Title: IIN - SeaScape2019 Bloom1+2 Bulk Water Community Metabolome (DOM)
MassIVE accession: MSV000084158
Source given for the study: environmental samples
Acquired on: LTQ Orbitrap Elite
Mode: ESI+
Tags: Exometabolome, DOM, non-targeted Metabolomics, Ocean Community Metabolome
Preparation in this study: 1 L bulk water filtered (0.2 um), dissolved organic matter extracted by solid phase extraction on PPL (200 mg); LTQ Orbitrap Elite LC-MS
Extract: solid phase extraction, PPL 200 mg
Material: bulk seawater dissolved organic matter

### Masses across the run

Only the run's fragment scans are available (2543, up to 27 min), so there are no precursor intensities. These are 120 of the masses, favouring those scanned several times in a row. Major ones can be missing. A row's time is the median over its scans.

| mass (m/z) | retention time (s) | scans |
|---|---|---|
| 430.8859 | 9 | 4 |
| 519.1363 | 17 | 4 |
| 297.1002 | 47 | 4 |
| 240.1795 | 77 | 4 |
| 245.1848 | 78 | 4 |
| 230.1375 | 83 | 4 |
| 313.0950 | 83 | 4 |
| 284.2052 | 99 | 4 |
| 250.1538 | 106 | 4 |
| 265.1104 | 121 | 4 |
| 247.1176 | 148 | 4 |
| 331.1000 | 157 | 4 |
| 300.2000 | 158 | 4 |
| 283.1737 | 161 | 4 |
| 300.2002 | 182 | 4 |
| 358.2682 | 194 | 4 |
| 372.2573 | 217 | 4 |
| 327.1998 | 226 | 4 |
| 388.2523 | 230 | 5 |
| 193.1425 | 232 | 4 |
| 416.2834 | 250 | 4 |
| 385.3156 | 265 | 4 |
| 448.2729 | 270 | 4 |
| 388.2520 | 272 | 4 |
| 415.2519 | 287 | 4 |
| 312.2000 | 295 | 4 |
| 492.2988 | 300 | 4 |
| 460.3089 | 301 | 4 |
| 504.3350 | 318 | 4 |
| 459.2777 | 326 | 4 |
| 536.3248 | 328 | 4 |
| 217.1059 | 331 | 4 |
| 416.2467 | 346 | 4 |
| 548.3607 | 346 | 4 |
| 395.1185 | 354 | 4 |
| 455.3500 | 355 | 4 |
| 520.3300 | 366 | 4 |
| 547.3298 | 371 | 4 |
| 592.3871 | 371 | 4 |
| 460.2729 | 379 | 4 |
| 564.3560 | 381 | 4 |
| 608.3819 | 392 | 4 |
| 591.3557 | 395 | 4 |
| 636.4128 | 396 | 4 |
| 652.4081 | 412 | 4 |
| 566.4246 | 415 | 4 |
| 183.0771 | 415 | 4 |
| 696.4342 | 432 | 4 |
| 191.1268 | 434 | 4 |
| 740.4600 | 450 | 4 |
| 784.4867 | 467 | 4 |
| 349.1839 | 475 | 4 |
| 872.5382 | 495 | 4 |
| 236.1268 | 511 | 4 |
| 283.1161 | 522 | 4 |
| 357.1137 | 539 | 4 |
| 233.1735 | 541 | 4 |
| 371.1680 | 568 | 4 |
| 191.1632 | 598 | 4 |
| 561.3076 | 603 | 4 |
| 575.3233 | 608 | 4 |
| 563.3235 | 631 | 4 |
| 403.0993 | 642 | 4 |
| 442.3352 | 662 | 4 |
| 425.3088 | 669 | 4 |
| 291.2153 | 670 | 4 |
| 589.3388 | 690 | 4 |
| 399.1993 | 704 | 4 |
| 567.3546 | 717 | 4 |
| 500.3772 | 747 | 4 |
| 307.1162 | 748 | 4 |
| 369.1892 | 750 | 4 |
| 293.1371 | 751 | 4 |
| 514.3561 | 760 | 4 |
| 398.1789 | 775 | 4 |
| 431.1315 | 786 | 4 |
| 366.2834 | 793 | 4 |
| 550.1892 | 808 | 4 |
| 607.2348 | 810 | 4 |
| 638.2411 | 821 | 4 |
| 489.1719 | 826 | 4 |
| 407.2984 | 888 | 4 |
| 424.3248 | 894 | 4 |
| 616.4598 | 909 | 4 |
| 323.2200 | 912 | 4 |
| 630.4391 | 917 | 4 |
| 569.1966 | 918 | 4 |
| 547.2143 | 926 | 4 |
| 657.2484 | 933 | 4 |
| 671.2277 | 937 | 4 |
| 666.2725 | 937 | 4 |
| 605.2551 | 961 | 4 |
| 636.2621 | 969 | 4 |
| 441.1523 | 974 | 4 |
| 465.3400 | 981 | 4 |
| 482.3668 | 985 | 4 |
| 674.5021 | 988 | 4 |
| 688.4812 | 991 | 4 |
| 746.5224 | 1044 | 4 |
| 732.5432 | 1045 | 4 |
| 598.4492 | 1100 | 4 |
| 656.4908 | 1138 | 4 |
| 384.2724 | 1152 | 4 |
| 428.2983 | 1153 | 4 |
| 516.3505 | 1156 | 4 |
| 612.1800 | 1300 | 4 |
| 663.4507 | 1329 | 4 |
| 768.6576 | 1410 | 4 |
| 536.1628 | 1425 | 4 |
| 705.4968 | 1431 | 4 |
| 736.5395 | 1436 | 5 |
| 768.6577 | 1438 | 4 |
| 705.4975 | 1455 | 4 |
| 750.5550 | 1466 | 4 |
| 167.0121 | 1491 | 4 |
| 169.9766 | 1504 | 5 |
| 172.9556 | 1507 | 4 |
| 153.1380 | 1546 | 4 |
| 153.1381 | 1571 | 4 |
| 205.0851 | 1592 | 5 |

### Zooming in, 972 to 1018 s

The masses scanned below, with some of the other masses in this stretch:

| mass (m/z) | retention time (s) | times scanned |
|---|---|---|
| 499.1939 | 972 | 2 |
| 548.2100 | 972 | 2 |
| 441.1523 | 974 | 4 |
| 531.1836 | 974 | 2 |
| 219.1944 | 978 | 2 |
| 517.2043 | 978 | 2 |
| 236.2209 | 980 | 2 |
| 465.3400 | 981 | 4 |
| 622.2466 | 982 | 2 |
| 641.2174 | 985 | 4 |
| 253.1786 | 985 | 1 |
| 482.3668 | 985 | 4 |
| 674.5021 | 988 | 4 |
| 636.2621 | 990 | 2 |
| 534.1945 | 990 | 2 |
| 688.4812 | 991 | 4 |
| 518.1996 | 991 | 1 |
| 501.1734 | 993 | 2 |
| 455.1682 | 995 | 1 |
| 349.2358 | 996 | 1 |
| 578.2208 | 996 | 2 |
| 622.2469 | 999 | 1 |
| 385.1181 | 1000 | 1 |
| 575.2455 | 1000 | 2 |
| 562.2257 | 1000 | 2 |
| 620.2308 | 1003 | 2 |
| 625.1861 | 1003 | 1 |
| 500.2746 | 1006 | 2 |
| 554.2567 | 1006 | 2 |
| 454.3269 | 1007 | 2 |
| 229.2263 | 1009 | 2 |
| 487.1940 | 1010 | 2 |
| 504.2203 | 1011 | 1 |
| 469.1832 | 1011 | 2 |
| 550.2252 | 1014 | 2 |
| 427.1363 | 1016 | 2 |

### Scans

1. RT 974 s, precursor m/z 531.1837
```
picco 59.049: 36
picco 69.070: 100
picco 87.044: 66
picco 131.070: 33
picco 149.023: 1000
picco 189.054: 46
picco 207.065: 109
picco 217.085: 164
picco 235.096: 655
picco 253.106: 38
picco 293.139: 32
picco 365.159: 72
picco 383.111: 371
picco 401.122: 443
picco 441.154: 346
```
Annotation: C27H31O11+; most likely C27H30O11 as [M+H]+. No structure assigned. Confidence 0.94.
Assigned peaks: 69.070 C5H9+; 87.044 C4H7O2+; 149.023 C8H5O3+; 189.054 C11H9O3+; 207.065 C11H11O4+; 217.085 C13H13O3+; 235.096 C13H15O4+; 365.159 C19H25O7+; 383.111 C21H19O7+; 401.122 C21H21O8+; 441.154 C24H25O8+ loss of C3H6O3

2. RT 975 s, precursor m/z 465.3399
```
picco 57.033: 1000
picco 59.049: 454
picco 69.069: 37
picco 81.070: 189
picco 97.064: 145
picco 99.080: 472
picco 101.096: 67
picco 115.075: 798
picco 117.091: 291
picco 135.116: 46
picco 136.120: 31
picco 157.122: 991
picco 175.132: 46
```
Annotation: Ion formula C24H49O8+; adduct and structure open. Confidence 0.99. Class: Organooxygen compounds.
Assigned peaks: 57.033 C3H5O+; 59.049 C3H7O+; 81.070 C6H9+; 97.064 C6H9O+; 99.080 C6H11O+; 101.096 C6H13O+; 115.075 C6H11O2+; 117.091 C6H13O2+; 135.116 C10H15+; 157.122 C9H17O2+; 175.132 C9H19O3+

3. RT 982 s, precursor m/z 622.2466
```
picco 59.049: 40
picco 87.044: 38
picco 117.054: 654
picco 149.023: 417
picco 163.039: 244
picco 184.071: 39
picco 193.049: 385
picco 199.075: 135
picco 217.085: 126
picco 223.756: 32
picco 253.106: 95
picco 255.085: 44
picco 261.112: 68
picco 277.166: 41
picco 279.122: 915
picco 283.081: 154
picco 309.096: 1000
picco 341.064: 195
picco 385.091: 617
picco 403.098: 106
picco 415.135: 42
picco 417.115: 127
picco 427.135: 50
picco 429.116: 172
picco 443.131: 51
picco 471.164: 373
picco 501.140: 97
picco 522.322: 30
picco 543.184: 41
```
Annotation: C30H40NO13+; most likely C30H36O13 as [M+NH4]+. No structure assigned. Confidence 0.97. Class: Carboxylic acids and derivatives.
Assigned peaks: 59.049 C3H7O+; 117.054 C5H9O3+; 149.023 C8H5O3+; 163.039 C9H7O3+; 193.049 C10H9O4+; 199.075 C13H11O2+; 217.085 C13H13O3+; 253.106 C13H17O5+; 255.085 C12H15O6+; 261.112 C15H17O4+; 279.122 C15H19O5+; 283.081 C13H15O7+; 309.096 C15H17O7+; 341.064 C18H13O7+; 385.091 C20H17O8+; 429.116 C22H21O9+; 443.131 C23H23O9+; 471.164 C25H27O9+; 543.184 C28H31O11+

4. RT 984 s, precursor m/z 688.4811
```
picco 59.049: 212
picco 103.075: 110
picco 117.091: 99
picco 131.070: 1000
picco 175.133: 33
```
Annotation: C33H70NO13+; most likely C33H66O13 as [M+NH4]+. No structure assigned. Confidence 0.95. Class: Organooxygen compounds.
Ranked candidates for C33H66O13 [M+NH4]+: CC(O)COC(C)COC(C)COC(C)COC(C)COC(C)COC(C)COC(C)COC(C)COC(C)COC(C)C(=O)O (in silico) (0.10); CC(O)COC(C)COC(C)COC(C)COC(C)COC(C)COC(C)COC(C)COC(C)COC(C)COCCC(=O)O (0.08); none of these (0.82)
Assigned peaks: 59.049 C3H7O+; 103.075 C5H11O2+; 117.091 C6H13O2+; 131.070 C6H11O3+

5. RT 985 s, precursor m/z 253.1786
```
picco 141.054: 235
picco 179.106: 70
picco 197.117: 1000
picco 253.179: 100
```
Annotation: C15H25O3+; most likely C15H24O3 as [M+H]+. No structure assigned. Confidence 0.98.
Assigned peaks: 141.054 C7H9O3+; 179.106 C11H15O2+ loss of C4H10O; 197.117 C11H17O3+ loss of C4H8; 253.179 precursor

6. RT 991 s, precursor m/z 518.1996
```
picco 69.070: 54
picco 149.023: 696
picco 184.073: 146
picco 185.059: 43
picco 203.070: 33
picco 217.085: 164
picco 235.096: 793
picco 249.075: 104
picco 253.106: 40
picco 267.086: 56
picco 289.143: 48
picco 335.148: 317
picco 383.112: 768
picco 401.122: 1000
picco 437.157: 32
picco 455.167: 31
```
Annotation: Ion formula C26H32NO10+; adduct and structure open. Confidence 0.96. Class: Benzene and substituted derivatives.
Assigned peaks: 69.070 C5H9+; 149.023 C8H5O3+; 185.059 C12H9O2+; 217.085 C13H13O3+; 235.096 C13H15O4+; 249.075 C13H13O5+; 267.086 C13H15O6+; 289.143 C17H21O4+; 335.148 C18H23O6+; 383.112 C21H19O7+; 401.122 C21H21O8+

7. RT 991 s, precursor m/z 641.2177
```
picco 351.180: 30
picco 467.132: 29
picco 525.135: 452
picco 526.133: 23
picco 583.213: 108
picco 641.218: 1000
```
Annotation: C31H38NaO13+; most likely C31H38O13 as [M+Na]+. No structure assigned. Confidence 0.96.
Assigned peaks: 351.180 C19H27O6+; 467.132 C25H23O9+; 525.135 C25H26NaO11+; 583.213 C29H36NaO11+ loss of C2H2O2; 641.218 precursor

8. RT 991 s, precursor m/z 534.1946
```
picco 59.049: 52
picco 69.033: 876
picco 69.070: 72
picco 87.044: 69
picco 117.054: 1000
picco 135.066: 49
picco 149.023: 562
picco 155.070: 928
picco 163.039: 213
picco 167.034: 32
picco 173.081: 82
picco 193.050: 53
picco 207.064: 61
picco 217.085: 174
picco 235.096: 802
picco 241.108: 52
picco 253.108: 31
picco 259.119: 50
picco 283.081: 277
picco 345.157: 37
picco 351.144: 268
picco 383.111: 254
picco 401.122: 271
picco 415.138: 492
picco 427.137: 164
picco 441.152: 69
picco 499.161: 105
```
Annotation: Ion formula C26H32NO11+; adduct and structure open. Confidence 0.96.
Assigned peaks: 59.049 C3H7O+; 69.033 C4H5O+; 69.070 C5H9+; 87.044 C4H7O2+; 117.054 C5H9O3+; 135.066 C5H11O4+; 149.023 C8H5O3+; 155.070 C8H11O3+; 163.039 C9H7O3+; 173.081 C8H13O4+; 207.064 C11H11O4+; 217.085 C13H13O3+; 235.096 C13H15O4+; 283.081 C13H15O7+; 351.144 C18H23O7+; 383.111 C21H19O7+; 401.122 C21H21O8+; 415.138 C22H23O8+; 427.137 C23H23O8+; 441.152 C24H25O8+ loss of C2H7NO3

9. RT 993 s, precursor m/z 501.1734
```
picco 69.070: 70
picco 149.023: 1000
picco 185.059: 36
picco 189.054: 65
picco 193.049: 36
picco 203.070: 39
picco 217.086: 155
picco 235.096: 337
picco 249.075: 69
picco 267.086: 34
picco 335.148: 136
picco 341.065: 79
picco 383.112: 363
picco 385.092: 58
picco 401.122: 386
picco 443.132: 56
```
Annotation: Ion formula C26H29O10+; adduct and structure open. Confidence 0.95.
Assigned peaks: 69.070 C5H9+; 149.023 C8H5O3+; 189.054 C11H9O3+; 217.086 C13H13O3+; 235.096 C13H15O4+; 249.075 C13H13O5+; 335.148 C18H23O6+; 341.065 C18H13O7+; 383.112 C21H19O7+; 385.092 C20H17O8+; 401.122 C21H21O8+; 443.132 C23H23O9+ loss of C3H6O

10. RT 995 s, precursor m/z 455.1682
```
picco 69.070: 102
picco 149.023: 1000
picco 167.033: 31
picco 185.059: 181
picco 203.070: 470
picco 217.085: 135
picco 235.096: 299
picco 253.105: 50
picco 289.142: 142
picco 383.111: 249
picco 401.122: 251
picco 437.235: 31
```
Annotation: C25H27O8+; most likely C25H26O8 as [M+H]+. No structure assigned. Confidence 0.75.
Ranked candidates for C25H26O8 [M+H]+: O=C1OCCCCCOC(=O)c2ccc(cc2)C(=O)OCCCCOC(=O)c2ccc1cc2 (in silico) (0.16); none of these (0.84)
Assigned peaks: 69.070 C5H9+; 149.023 C8H5O3+; 185.059 C12H9O2+; 203.070 C12H11O3+; 217.085 C13H13O3+; 235.096 C13H15O4+; 253.105 C13H17O5+; 289.142 C17H21O4+; 383.111 C21H19O7+ loss of C4H8O; 401.122 C21H21O8+ loss of C4H6

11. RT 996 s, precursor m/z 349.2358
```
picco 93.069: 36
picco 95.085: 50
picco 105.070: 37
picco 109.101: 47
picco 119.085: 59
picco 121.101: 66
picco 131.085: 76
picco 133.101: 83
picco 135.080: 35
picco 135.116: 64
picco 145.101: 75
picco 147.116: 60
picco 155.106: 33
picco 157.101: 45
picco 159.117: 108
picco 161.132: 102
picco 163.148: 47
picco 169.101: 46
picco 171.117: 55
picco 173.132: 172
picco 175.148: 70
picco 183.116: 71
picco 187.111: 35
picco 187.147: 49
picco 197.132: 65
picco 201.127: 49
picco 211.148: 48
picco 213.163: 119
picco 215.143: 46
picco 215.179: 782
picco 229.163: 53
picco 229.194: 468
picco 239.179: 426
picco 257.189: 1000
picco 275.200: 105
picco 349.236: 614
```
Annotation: Ion formula C21H33O4+; adduct and structure open. Confidence 1.00.
Assigned peaks: 95.085 C7H11+; 109.101 C8H13+; 119.085 C9H11+; 121.101 C9H13+; 131.085 C10H11+; 133.101 C10H13+; 135.116 C10H15+; 145.101 C11H13+; 147.116 C11H15+; 157.101 C12H13+; 159.117 C12H15+; 161.132 C12H17+; 163.148 C12H19+; 169.101 C13H13+; 171.117 C13H15+; 173.132 C13H17+; 175.148 C13H19+; 183.116 C14H15+; 187.147 C14H19+; 201.127 C14H17O+; 213.163 C16H21+; 215.143 C15H19O+; 215.179 C16H23+; 229.194 C17H25+; 239.179 C18H23+; 257.189 C18H25O+ loss of C3H8O3; 275.200 C18H27O2+ loss of C3H6O2; 349.236 precursor

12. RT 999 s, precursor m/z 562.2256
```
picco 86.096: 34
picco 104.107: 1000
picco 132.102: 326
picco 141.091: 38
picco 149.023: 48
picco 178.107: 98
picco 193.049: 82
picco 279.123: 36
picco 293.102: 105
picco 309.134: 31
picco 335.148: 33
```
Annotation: Best ion formula, uncertain: C28H36NO11+. Confidence 0.74.
Assigned peaks: 149.023 C8H5O3+; 178.107 C7H16NO4+; 193.049 C10H9O4+; 293.102 C15H17O6+

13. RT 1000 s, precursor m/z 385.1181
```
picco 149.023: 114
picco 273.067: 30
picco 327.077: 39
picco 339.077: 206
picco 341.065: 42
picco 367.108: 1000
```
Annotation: C21H22O5P+; most likely C21H21O5P as [M+H]+. No structure assigned. Confidence 0.95. Class: Organic phosphoric acids and derivatives.
Assigned peaks: 339.077 C19H16O4P+ loss of C2H6O; 367.108 C21H20O4P+ loss of H2O

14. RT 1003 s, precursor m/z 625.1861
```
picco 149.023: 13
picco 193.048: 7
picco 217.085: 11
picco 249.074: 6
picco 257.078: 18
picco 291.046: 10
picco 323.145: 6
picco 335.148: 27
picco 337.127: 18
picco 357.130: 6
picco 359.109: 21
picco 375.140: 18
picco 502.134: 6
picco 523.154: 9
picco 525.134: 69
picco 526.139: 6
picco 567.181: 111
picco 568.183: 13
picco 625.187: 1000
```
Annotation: C30H34NaO13+; most likely C30H34O13 as [M+Na]+. No structure assigned. Confidence 0.96.
Assigned peaks: 149.023 C8H5O3+; 193.048 C10H9O4+; 217.085 C13H13O3+; 249.074 C11H14NaO5+; 257.078 C13H14NaO4+; 291.046 C12H12NaO7+; 323.145 C15H24NaO6+; 335.148 C18H23O6+; 337.127 C17H21O7+; 357.130 C18H22NaO6+; 359.109 C17H20NaO7+; 375.140 C18H24NaO7+; 525.134 C25H26NaO11+; 567.181 C28H32NaO11+ loss of C2H2O2; 625.187 precursor

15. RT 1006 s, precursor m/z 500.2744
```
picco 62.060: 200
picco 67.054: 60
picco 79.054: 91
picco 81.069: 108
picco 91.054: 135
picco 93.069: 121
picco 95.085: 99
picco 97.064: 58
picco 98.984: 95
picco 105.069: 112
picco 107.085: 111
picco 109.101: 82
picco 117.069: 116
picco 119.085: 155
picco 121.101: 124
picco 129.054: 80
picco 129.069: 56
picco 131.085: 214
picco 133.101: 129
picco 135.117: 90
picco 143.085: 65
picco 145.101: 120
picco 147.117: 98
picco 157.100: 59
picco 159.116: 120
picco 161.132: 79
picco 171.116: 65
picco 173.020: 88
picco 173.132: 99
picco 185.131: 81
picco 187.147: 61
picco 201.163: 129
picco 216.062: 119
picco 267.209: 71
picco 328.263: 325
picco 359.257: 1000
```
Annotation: Fragments are those of a lysophosphatidylethanolamine. Mass fits LPE 20:5, C25H42NO7P, as [M+H]+.
Assigned peaks: 62.060 C2H8NO+; 67.054 C5H7+; 79.054 C6H7+; 81.069 C6H9+; 91.054 C7H7+; 93.069 C7H9+; 95.085 C7H11+; 97.064 C6H9O+; 98.984 H4O4P+; 105.069 C8H9+; 107.085 C8H11+; 109.101 C8H13+; 117.069 C9H9+; 119.085 C9H11+; 121.101 C9H13+; 129.054 C6H9O3+; 129.069 C10H9+; 131.085 C10H11+; 133.101 C10H13+; 135.117 C10H15+; 143.085 C11H11+; 145.101 C11H13+; 147.117 C11H15+; 157.100 C12H13+; 159.116 C12H15+; 161.132 C12H17+; 171.116 C13H15+; 173.020 C3H10O6P+; 173.132 C13H17+; 185.131 C14H17+; 187.147 C14H19+; 201.163 C15H21+; 216.062 C5H15NO6P+; 267.209 C20H27+; 328.263 C22H34NO+; 359.257 C23H35O3+

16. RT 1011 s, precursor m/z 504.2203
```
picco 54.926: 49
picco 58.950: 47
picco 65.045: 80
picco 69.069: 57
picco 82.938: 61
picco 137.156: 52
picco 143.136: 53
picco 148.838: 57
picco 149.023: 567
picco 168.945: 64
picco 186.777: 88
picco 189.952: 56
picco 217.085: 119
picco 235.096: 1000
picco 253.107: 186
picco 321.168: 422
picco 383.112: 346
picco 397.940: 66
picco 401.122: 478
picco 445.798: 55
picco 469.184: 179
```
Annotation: C26H34NO9+; most likely C26H30O9 as [M+NH4]+. No structure assigned. Confidence 0.97.
Assigned peaks: 69.069 C5H9+; 149.023 C8H5O3+; 217.085 C13H13O3+; 235.096 C13H15O4+; 253.107 C13H17O5+; 321.168 C18H25O5+; 401.122 C21H21O8+; 469.184 C26H29O8+ loss of H2O + NH3

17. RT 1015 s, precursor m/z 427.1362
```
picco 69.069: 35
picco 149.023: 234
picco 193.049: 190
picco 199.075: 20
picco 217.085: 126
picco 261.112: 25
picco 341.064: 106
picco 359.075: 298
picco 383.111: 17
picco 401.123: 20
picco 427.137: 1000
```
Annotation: C23H23O8+; most likely C23H22O8 as [M+H]+. No structure assigned. Confidence 0.81.
Assigned peaks: 69.069 C5H9+; 149.023 C8H5O3+; 193.049 C10H9O4+; 199.075 C13H11O2+; 217.085 C13H13O3+; 261.112 C15H17O4+; 341.064 C18H13O7+ loss of C5H10O; 359.075 C18H15O8+ loss of C5H8; 383.111 C21H19O7+ loss of C2H4O; 401.123 C21H21O8+ loss of C2H2; 427.137 precursor

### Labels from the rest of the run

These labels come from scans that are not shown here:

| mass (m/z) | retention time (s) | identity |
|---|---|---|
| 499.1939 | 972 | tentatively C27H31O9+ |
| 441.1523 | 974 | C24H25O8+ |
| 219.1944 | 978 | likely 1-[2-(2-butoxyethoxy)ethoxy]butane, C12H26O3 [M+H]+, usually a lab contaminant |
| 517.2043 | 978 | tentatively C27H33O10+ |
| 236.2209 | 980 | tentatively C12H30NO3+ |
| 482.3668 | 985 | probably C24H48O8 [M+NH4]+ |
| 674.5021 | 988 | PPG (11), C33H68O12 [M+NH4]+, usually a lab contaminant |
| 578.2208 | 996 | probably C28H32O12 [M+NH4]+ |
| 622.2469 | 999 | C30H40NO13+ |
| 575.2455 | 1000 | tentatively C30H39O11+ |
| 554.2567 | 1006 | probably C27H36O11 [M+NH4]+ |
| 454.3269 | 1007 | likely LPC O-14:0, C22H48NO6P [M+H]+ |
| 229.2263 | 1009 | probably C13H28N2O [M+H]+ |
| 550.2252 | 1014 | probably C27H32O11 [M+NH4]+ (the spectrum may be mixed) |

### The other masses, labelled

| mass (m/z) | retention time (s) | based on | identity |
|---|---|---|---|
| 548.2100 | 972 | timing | probably [M+NH4]+ of the molecule that gives 531.1836 (C27H30O11) |
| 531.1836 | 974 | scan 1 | probably C27H30O11 [M+H]+ |
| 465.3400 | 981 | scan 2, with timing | probably [M+H]+ of the molecule that gives 482.3668 (C24H48O8) |
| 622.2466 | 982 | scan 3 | probably C30H36O13 [M+NH4]+ |
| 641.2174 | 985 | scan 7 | probably C31H38O13 [M+Na]+ |
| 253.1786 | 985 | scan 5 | probably C15H24O3 [M+H]+ |
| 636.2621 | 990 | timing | probably [M+NH4]+ of the molecule that gives 641.2174 (C31H38O13) |
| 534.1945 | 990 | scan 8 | C26H32NO11+ |
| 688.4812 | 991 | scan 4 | probably C33H66O13 [M+NH4]+ |
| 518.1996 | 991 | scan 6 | C26H32NO10+ |
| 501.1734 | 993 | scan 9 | C26H29O10+ |
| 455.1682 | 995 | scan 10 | probably C25H26O8 [M+H]+ |
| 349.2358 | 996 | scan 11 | C21H33O4+ |
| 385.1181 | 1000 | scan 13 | probably C21H21O5P [M+H]+ |
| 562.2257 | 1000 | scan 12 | tentatively C28H36NO11+ |
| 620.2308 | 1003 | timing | probably [M+NH4]+ of the molecule that gives 625.1861 (C30H34O13) |
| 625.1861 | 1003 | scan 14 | probably C30H34O13 [M+Na]+ |
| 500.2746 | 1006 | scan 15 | LPE 20:5, C25H42NO7P [M+H]+ |
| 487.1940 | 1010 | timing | probably [M+H]+ of the molecule that gives 504.2203 (C26H30O9) |
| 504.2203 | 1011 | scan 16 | probably C26H30O9 [M+NH4]+ |
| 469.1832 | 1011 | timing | probably [M+H-H2O]+ of the molecule that gives 504.2203 (C26H30O9) |
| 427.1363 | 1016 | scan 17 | probably C23H22O8 [M+H]+ |

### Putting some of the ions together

- At 974 s, 2 masses probably come from one molecule, C27H30O11: 531.1836 [M+H]+ and 548.2100 [M+NH4]+.
- At 985 s, 2 masses probably come from one molecule, C31H38O13: 641.2174 [M+Na]+ and 636.2621 [M+NH4]+.
- At 985 s, 2 masses probably come from one molecule, C24H48O8: 482.3668 [M+NH4]+ and 465.3400 [M+H]+.
- At 1003 s, 2 masses probably come from one molecule, C30H34O13: 625.1861 [M+Na]+ and 620.2308 [M+NH4]+.
- At 1011 s, 3 masses probably come from one molecule, C26H30O9: 504.2203 [M+NH4]+, 487.1940 [M+H]+ and 469.1832 [M+H-H2O]+.